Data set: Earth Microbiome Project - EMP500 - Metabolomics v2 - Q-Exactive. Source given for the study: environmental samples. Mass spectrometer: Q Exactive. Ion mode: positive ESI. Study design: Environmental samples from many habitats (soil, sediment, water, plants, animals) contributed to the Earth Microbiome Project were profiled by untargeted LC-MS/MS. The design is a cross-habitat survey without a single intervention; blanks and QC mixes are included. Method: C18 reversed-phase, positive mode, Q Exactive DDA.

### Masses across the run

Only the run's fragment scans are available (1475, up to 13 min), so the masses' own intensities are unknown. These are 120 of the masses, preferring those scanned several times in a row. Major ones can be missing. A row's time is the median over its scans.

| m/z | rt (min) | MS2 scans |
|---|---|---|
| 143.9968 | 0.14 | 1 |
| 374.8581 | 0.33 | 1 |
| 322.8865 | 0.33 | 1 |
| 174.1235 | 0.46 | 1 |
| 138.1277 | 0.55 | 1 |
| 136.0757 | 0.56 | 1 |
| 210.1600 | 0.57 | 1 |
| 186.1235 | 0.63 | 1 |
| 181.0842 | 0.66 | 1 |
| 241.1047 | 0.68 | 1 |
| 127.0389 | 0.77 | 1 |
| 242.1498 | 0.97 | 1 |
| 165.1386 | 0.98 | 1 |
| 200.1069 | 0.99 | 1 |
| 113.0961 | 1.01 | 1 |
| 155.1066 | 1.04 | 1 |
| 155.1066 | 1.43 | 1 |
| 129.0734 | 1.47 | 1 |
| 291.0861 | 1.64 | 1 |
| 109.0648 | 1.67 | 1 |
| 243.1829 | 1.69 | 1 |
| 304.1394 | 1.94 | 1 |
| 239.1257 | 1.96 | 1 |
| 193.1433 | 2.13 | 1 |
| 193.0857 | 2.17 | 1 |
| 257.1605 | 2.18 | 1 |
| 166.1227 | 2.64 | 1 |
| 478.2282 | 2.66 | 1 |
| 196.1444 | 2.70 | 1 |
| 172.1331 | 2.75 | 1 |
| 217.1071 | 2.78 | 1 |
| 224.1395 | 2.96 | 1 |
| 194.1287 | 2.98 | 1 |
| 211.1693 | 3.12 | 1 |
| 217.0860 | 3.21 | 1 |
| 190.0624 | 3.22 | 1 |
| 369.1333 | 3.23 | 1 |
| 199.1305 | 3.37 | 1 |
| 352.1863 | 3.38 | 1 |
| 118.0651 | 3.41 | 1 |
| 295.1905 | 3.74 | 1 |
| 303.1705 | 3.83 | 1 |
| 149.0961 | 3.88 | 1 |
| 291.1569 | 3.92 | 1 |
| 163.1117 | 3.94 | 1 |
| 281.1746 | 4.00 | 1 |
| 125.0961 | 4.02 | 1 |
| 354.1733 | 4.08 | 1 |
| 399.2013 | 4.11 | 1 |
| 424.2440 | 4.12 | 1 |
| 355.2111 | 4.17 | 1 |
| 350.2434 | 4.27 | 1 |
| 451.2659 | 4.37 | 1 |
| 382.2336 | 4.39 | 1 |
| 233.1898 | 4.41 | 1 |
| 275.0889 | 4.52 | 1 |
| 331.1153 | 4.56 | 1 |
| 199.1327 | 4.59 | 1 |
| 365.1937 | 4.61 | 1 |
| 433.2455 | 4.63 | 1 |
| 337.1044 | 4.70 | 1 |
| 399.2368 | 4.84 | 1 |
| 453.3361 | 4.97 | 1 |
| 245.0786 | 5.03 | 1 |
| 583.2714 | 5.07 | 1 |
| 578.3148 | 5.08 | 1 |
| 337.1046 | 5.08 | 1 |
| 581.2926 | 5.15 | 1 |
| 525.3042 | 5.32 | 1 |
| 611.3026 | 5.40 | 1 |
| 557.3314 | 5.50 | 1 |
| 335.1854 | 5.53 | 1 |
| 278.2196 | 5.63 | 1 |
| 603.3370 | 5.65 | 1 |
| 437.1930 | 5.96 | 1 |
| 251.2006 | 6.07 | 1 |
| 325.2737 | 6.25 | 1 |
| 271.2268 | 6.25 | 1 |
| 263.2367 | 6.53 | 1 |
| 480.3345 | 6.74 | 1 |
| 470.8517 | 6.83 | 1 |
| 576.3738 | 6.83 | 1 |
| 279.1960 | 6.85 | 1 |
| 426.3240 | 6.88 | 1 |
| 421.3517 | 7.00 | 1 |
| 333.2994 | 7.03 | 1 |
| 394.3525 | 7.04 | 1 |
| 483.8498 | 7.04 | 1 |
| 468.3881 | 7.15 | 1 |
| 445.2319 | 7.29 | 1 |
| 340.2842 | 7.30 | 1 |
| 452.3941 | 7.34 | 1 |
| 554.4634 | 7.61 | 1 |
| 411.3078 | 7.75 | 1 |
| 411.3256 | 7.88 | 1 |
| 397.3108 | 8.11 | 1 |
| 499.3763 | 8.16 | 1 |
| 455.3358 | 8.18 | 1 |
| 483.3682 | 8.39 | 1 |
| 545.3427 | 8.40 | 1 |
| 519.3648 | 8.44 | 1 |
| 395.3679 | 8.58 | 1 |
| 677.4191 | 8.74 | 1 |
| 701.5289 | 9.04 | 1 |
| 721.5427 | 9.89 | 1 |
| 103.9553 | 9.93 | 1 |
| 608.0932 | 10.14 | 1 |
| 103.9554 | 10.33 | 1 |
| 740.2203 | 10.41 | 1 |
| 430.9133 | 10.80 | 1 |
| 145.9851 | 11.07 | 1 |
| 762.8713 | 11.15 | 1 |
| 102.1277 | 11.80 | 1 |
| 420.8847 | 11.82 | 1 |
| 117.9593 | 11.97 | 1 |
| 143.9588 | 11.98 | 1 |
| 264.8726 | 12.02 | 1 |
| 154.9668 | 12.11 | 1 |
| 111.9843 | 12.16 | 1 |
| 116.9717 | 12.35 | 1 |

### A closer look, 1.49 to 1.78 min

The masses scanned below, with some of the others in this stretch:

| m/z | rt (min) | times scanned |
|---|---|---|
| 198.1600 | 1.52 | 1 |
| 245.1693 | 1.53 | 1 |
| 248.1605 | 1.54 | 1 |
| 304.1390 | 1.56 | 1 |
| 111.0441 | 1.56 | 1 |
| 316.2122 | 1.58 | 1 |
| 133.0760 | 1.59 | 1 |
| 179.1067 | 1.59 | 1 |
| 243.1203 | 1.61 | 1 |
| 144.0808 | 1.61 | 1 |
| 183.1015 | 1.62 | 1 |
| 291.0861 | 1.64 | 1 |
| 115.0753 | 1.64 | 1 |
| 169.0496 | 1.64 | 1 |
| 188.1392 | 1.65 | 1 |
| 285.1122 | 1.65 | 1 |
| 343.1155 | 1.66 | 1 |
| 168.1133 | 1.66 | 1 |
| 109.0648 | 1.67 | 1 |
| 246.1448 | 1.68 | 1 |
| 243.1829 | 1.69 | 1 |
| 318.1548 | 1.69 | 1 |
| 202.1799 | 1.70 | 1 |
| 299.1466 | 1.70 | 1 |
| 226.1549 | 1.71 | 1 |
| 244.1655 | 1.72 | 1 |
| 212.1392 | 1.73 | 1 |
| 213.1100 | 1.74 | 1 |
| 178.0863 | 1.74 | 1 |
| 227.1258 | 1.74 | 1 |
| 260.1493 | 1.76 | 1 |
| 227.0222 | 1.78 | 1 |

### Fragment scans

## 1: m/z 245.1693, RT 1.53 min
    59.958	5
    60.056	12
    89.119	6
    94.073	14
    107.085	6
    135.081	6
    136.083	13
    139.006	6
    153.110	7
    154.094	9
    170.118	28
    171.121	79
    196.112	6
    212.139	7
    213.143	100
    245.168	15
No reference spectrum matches. Formula: undetermined. Mass differences fit CH4O to 213.143.

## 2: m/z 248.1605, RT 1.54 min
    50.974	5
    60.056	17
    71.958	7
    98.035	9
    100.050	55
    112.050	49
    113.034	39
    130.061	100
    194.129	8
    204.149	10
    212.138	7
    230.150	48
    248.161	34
Likely formula C10H21N3O4 ([M+H]+, ion C10H22N3O4+).
Peak formulas, by exact mass:
  98.035 C3H4N3O+
  100.050 C3H6N3O+ loss of C7H16O3
  112.050 C4H6N3O+
  113.034 C4H5N2O2+
  130.061 C4H8N3O2+ loss of C6H14O2
  194.129 C10H16N3O+ loss of 3 H2O
  212.138 C10H18N3O2+ loss of 2 H2O
  230.150 C10H20N3O3+ loss of H2O
  248.161 C10H22N3O4+ precursor

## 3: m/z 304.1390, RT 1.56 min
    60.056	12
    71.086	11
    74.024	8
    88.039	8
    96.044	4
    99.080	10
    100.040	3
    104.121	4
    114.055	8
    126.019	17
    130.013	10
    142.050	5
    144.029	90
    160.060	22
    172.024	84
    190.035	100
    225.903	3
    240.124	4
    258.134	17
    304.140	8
Tentative composition C13H22NO7+.
Peak formulas, by exact mass:
  71.086 C5H11+
  74.024 C2H4NO2+
  88.039 C3H6NO2+
  99.080 C6H11O+
  114.055 C5H8NO2+ loss of C8H14O5
  126.019 C5H4NO3+ loss of C8H18O4
  130.013 C4H4NO4+ loss of C9H18O3
  142.050 C6H8NO3+ loss of C7H14O4
  144.029 C5H6NO4+ loss of C8H16O3
  160.060 C6H10NO4+ loss of C7H12O3
  172.024 C6H6NO5+ loss of C7H16O2
  190.035 C6H8NO6+ loss of C7H14O
  258.134 C12H20NO5+ loss of CH2O2
  304.140 C13H22NO7+ precursor

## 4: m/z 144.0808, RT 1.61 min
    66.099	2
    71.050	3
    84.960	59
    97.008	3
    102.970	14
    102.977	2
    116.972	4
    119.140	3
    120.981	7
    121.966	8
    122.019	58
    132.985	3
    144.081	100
Composition C10H10N+; not identified further. This scan alone may not settle the call. Some main peaks are unassigned, so the spectrum may be mixed.

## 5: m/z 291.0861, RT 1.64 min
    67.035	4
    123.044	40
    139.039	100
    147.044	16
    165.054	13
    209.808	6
[M+H]+ of C15H14O6, probably epicatechin, Oc1cc(O)c2c(c1)OC(c1ccc(O)c(O)c1)C(O)C2. Class: Flavonoids.
Possible structures for C15H14O6 [M+H]+ (probability):
  epicatechin, Oc1cc(O)c2c(c1)OC(c1ccc(O)c(O)c1)C(O)C2, p=83%
  none of these, p=17%
Peak formulas, by exact mass:
  123.044 C7H7O2+ loss of C8H8O4
  139.039 C7H7O3+ loss of C8H8O3
  147.044 C9H7O2+ loss of C6H8O4
  165.054 C9H9O3+ loss of C6H6O3

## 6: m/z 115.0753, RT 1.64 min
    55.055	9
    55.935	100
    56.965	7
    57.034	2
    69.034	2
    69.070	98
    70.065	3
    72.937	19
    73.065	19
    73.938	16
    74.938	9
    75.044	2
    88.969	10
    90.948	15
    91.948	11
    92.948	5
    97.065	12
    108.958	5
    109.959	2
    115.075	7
Likely formula C6H10O2 ([M+H]+, ion C6H11O2+). Some main peaks are unassigned, so the spectrum may be mixed.

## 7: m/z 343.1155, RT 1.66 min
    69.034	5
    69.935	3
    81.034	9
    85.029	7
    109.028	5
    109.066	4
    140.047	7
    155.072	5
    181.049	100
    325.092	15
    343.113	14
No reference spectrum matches. Formula: undetermined. By mass alone: 85.029 C4H5O2+, 81.034 C5H5O+, 69.034 C4H5O+.

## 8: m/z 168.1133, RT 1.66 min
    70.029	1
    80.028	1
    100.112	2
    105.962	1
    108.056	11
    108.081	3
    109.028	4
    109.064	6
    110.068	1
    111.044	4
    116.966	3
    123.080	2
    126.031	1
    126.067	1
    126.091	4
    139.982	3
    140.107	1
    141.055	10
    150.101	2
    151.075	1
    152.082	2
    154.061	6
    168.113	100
Tentative composition C8H14N3O+. Another ion of the same compound would help confirm this.

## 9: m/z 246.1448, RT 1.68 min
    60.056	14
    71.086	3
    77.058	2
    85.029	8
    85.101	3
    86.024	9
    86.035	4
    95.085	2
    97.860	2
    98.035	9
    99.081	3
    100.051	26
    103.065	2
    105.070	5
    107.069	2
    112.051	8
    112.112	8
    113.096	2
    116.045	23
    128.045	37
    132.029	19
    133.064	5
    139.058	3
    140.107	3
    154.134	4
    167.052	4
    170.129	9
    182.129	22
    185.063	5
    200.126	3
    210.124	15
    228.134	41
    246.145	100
Likely formula C10H19N3O4 ([M+H]+, ion C10H20N3O4+).
Peak formulas, by exact mass:
  71.086 C5H11+ loss of C5H9N3O4
  85.029 C4H5O2+ loss of C6H15N3O2
  85.101 C6H13+ loss of C4H7N3O4
  86.024 C3H4NO2+ loss of C7H16N2O2
  95.085 C7H11+ loss of C3H9N3O4
  98.035 C3H4N3O+ loss of C7H16O3
  99.081 C6H11O+ loss of C4H9N3O3
  100.051 C3H6N3O+ loss of C7H14O3
  105.070 C8H9+
  112.051 C4H6N3O+ loss of C6H14O3
  112.112 C7H14N+ loss of C3H6N2O4
  113.096 C7H13O+ loss of C3H7N3O3
  116.045 C3H6N3O2+ loss of C7H14O2
  128.045 C4H6N3O2+ loss of C6H14O2
  132.029 C4H6NO4+ loss of C6H14N2
  133.064 C9H9O+
  140.107 C8H14NO+ loss of C2H6N2O3
  154.134 C8H16N3+ loss of C2H4O4
  170.129 C8H16N3O+ loss of C2H4O3
  182.129 C9H16N3O+ loss of CH2O2 + H2O
  210.124 C10H16N3O2+ loss of 2 H2O
  228.134 C10H18N3O3+ loss of H2O
  246.145 C10H20N3O4+ precursor

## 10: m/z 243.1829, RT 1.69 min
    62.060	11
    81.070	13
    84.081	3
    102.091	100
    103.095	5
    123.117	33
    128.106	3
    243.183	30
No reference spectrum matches. Formula: undetermined. By mass alone: 123.117 C9H15+, 102.091 C5H12NO+, 81.070 C6H9+, 62.060 C2H8NO+.

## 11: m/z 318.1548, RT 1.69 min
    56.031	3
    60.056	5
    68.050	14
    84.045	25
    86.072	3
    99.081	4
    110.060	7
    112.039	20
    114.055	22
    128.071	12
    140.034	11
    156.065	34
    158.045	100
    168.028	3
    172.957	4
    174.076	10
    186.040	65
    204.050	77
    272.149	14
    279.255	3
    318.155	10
Likely formula C14H23NO7 ([M+H]+, ion C14H24NO7+). Class: Carboxylic acids and derivatives.
Peak formulas, by exact mass:
  68.050 C4H6N+
  84.045 C4H6NO+
  99.081 C6H11O+
  110.060 C6H8NO+
  112.039 C5H6NO2+
  114.055 C5H8NO2+
  128.071 C6H10NO2+ loss of C8H14O5
  140.034 C6H6NO3+ loss of C8H18O4
  156.065 C7H10NO3+ loss of C7H14O4
  158.045 C6H8NO4+ loss of C8H16O3
  174.076 C7H12NO4+ loss of C7H12O3
  186.040 C7H8NO5+ loss of C7H16O2
  204.050 C7H10NO6+ loss of C7H14O
  272.149 C13H22NO5+ loss of CH2O2
  318.155 C14H24NO7+ precursor

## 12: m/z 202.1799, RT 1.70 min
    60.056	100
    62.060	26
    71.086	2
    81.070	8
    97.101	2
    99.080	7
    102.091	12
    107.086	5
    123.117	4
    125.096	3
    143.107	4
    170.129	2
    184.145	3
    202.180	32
Tentatively 4-Hydroxy-1-(2-hydroxyethyl)-2,2,6,6-tetramethylpiperidine, CC1(C)CC(O)CC(C)(C)N1CCO or a related isomer (C11H23NO2, [M+H]+).
Possible structures for C11H23NO2 [M+H]+ (probability):
  4-Hydroxy-1-(2-hydroxyethyl)-2,2,6,6-tetramethylpiperidine, CC1(C)CC(O)CC(C)(C)N1CCO, p=44%
  none of these, p=56%
Peak formulas, by exact mass:
  81.070 C6H9+
  99.080 C6H11O+ loss of C5H13NO
  102.091 C5H12NO+ loss of C6H12O
  107.086 C8H11+
  123.117 C9H15+
  202.180 C11H24NO2+ precursor

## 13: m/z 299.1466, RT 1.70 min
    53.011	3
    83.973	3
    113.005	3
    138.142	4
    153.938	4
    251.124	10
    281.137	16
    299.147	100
Tentative composition C13H24NaO6+.

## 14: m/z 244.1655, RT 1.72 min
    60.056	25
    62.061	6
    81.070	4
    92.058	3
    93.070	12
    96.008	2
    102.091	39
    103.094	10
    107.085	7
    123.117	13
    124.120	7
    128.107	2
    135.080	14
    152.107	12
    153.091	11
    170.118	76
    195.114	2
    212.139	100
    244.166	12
Tentative composition C11H22N3O3+.
Peak formulas, by exact mass:
  81.070 C6H9+ loss of C5H13N3O3
  93.070 C7H9+ loss of C4H13N3O3
  102.091 C5H12NO+ loss of C6H10N2O2
  107.085 C8H11+ loss of C3H11N3O3
  123.117 C9H15+ loss of C2H7N3O3
  135.080 C9H11O+
  152.107 C9H14NO+ loss of C2H8N2O2
  153.091 C9H13O2+ loss of C2H9N3O
  170.118 C9H16NO2+ loss of C2H6N2O
  212.139 C10H18N3O2+ loss of CH4O
  244.166 C11H22N3O3+ precursor

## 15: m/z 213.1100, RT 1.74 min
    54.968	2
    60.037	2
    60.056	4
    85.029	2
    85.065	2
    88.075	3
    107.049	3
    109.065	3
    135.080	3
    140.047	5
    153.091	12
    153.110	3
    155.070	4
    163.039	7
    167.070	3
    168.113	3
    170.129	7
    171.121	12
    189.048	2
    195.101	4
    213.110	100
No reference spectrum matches. Formula: undetermined. By mass alone: 168.113 C8H14N3O+, 155.070 C8H11O3+, 135.080 C9H11O+, 88.075 C4H10NO+, 85.065 C5H9O+.

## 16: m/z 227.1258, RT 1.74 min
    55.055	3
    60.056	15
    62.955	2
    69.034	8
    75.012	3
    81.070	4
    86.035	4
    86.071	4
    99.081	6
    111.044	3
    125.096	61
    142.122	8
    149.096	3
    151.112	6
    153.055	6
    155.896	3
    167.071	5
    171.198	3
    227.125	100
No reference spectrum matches. Formula: undetermined. By mass alone: 167.071 C9H11O3+, 153.055 C8H9O3+, 151.112 C10H15O+, 149.096 C10H13O+, 125.096 C8H13O+, 111.044 C6H7O2+, 99.081 C6H11O+, 86.071 C3H8N3+, 81.070 C6H9+.

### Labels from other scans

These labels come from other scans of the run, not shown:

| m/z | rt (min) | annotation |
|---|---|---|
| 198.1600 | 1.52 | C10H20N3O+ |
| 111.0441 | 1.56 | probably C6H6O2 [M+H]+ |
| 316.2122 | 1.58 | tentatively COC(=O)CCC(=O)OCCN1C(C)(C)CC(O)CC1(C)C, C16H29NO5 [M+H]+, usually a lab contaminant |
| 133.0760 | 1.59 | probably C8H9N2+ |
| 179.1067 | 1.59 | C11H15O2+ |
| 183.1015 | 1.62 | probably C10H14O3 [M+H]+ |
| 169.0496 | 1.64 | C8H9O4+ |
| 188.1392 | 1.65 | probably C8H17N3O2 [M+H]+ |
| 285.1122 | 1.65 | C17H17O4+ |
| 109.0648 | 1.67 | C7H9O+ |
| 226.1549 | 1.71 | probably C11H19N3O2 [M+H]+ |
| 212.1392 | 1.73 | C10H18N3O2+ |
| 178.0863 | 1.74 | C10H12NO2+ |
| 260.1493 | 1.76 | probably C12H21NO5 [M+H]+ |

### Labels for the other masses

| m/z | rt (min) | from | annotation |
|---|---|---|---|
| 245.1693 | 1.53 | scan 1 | unlabelled |
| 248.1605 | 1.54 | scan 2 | probably C10H21N3O4 [M+H]+ |
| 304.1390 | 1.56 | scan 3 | tentatively C13H22NO7+ |
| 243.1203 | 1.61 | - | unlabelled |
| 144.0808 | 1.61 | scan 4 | probably C10H10N+ (the spectrum may be mixed) |
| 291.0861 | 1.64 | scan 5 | likely epicatechin, C15H14O6 [M+H]+ |
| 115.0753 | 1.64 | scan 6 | probably C6H10O2 [M+H]+ (the spectrum may be mixed) |
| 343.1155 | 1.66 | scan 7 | unlabelled |
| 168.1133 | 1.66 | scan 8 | tentatively C8H14N3O+ |
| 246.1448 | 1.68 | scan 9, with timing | probably C10H19N3O4 [M+H]+, though it may just be [M+2Na-H]+ of the molecule that gives 202.1799 (C11H23NO2), usually a lab contaminant |
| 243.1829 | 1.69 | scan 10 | unlabelled |
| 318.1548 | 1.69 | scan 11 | probably C14H23NO7 [M+H]+ |
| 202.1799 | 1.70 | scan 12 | tentatively 4-Hydroxy-1-(2-hydroxyethyl)-2,2,6,6-tetramethylpiperidine or an isomer, C11H23NO2 [M+H]+, usually a lab contaminant |
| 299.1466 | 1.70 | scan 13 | tentatively C13H24NaO6+ |
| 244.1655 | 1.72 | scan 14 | tentatively C11H22N3O3+ |
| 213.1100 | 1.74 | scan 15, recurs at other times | unlabelled (perhaps background, or a peak's tail) |
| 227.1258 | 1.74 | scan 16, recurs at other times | unlabelled (perhaps background, or a peak's tail) |
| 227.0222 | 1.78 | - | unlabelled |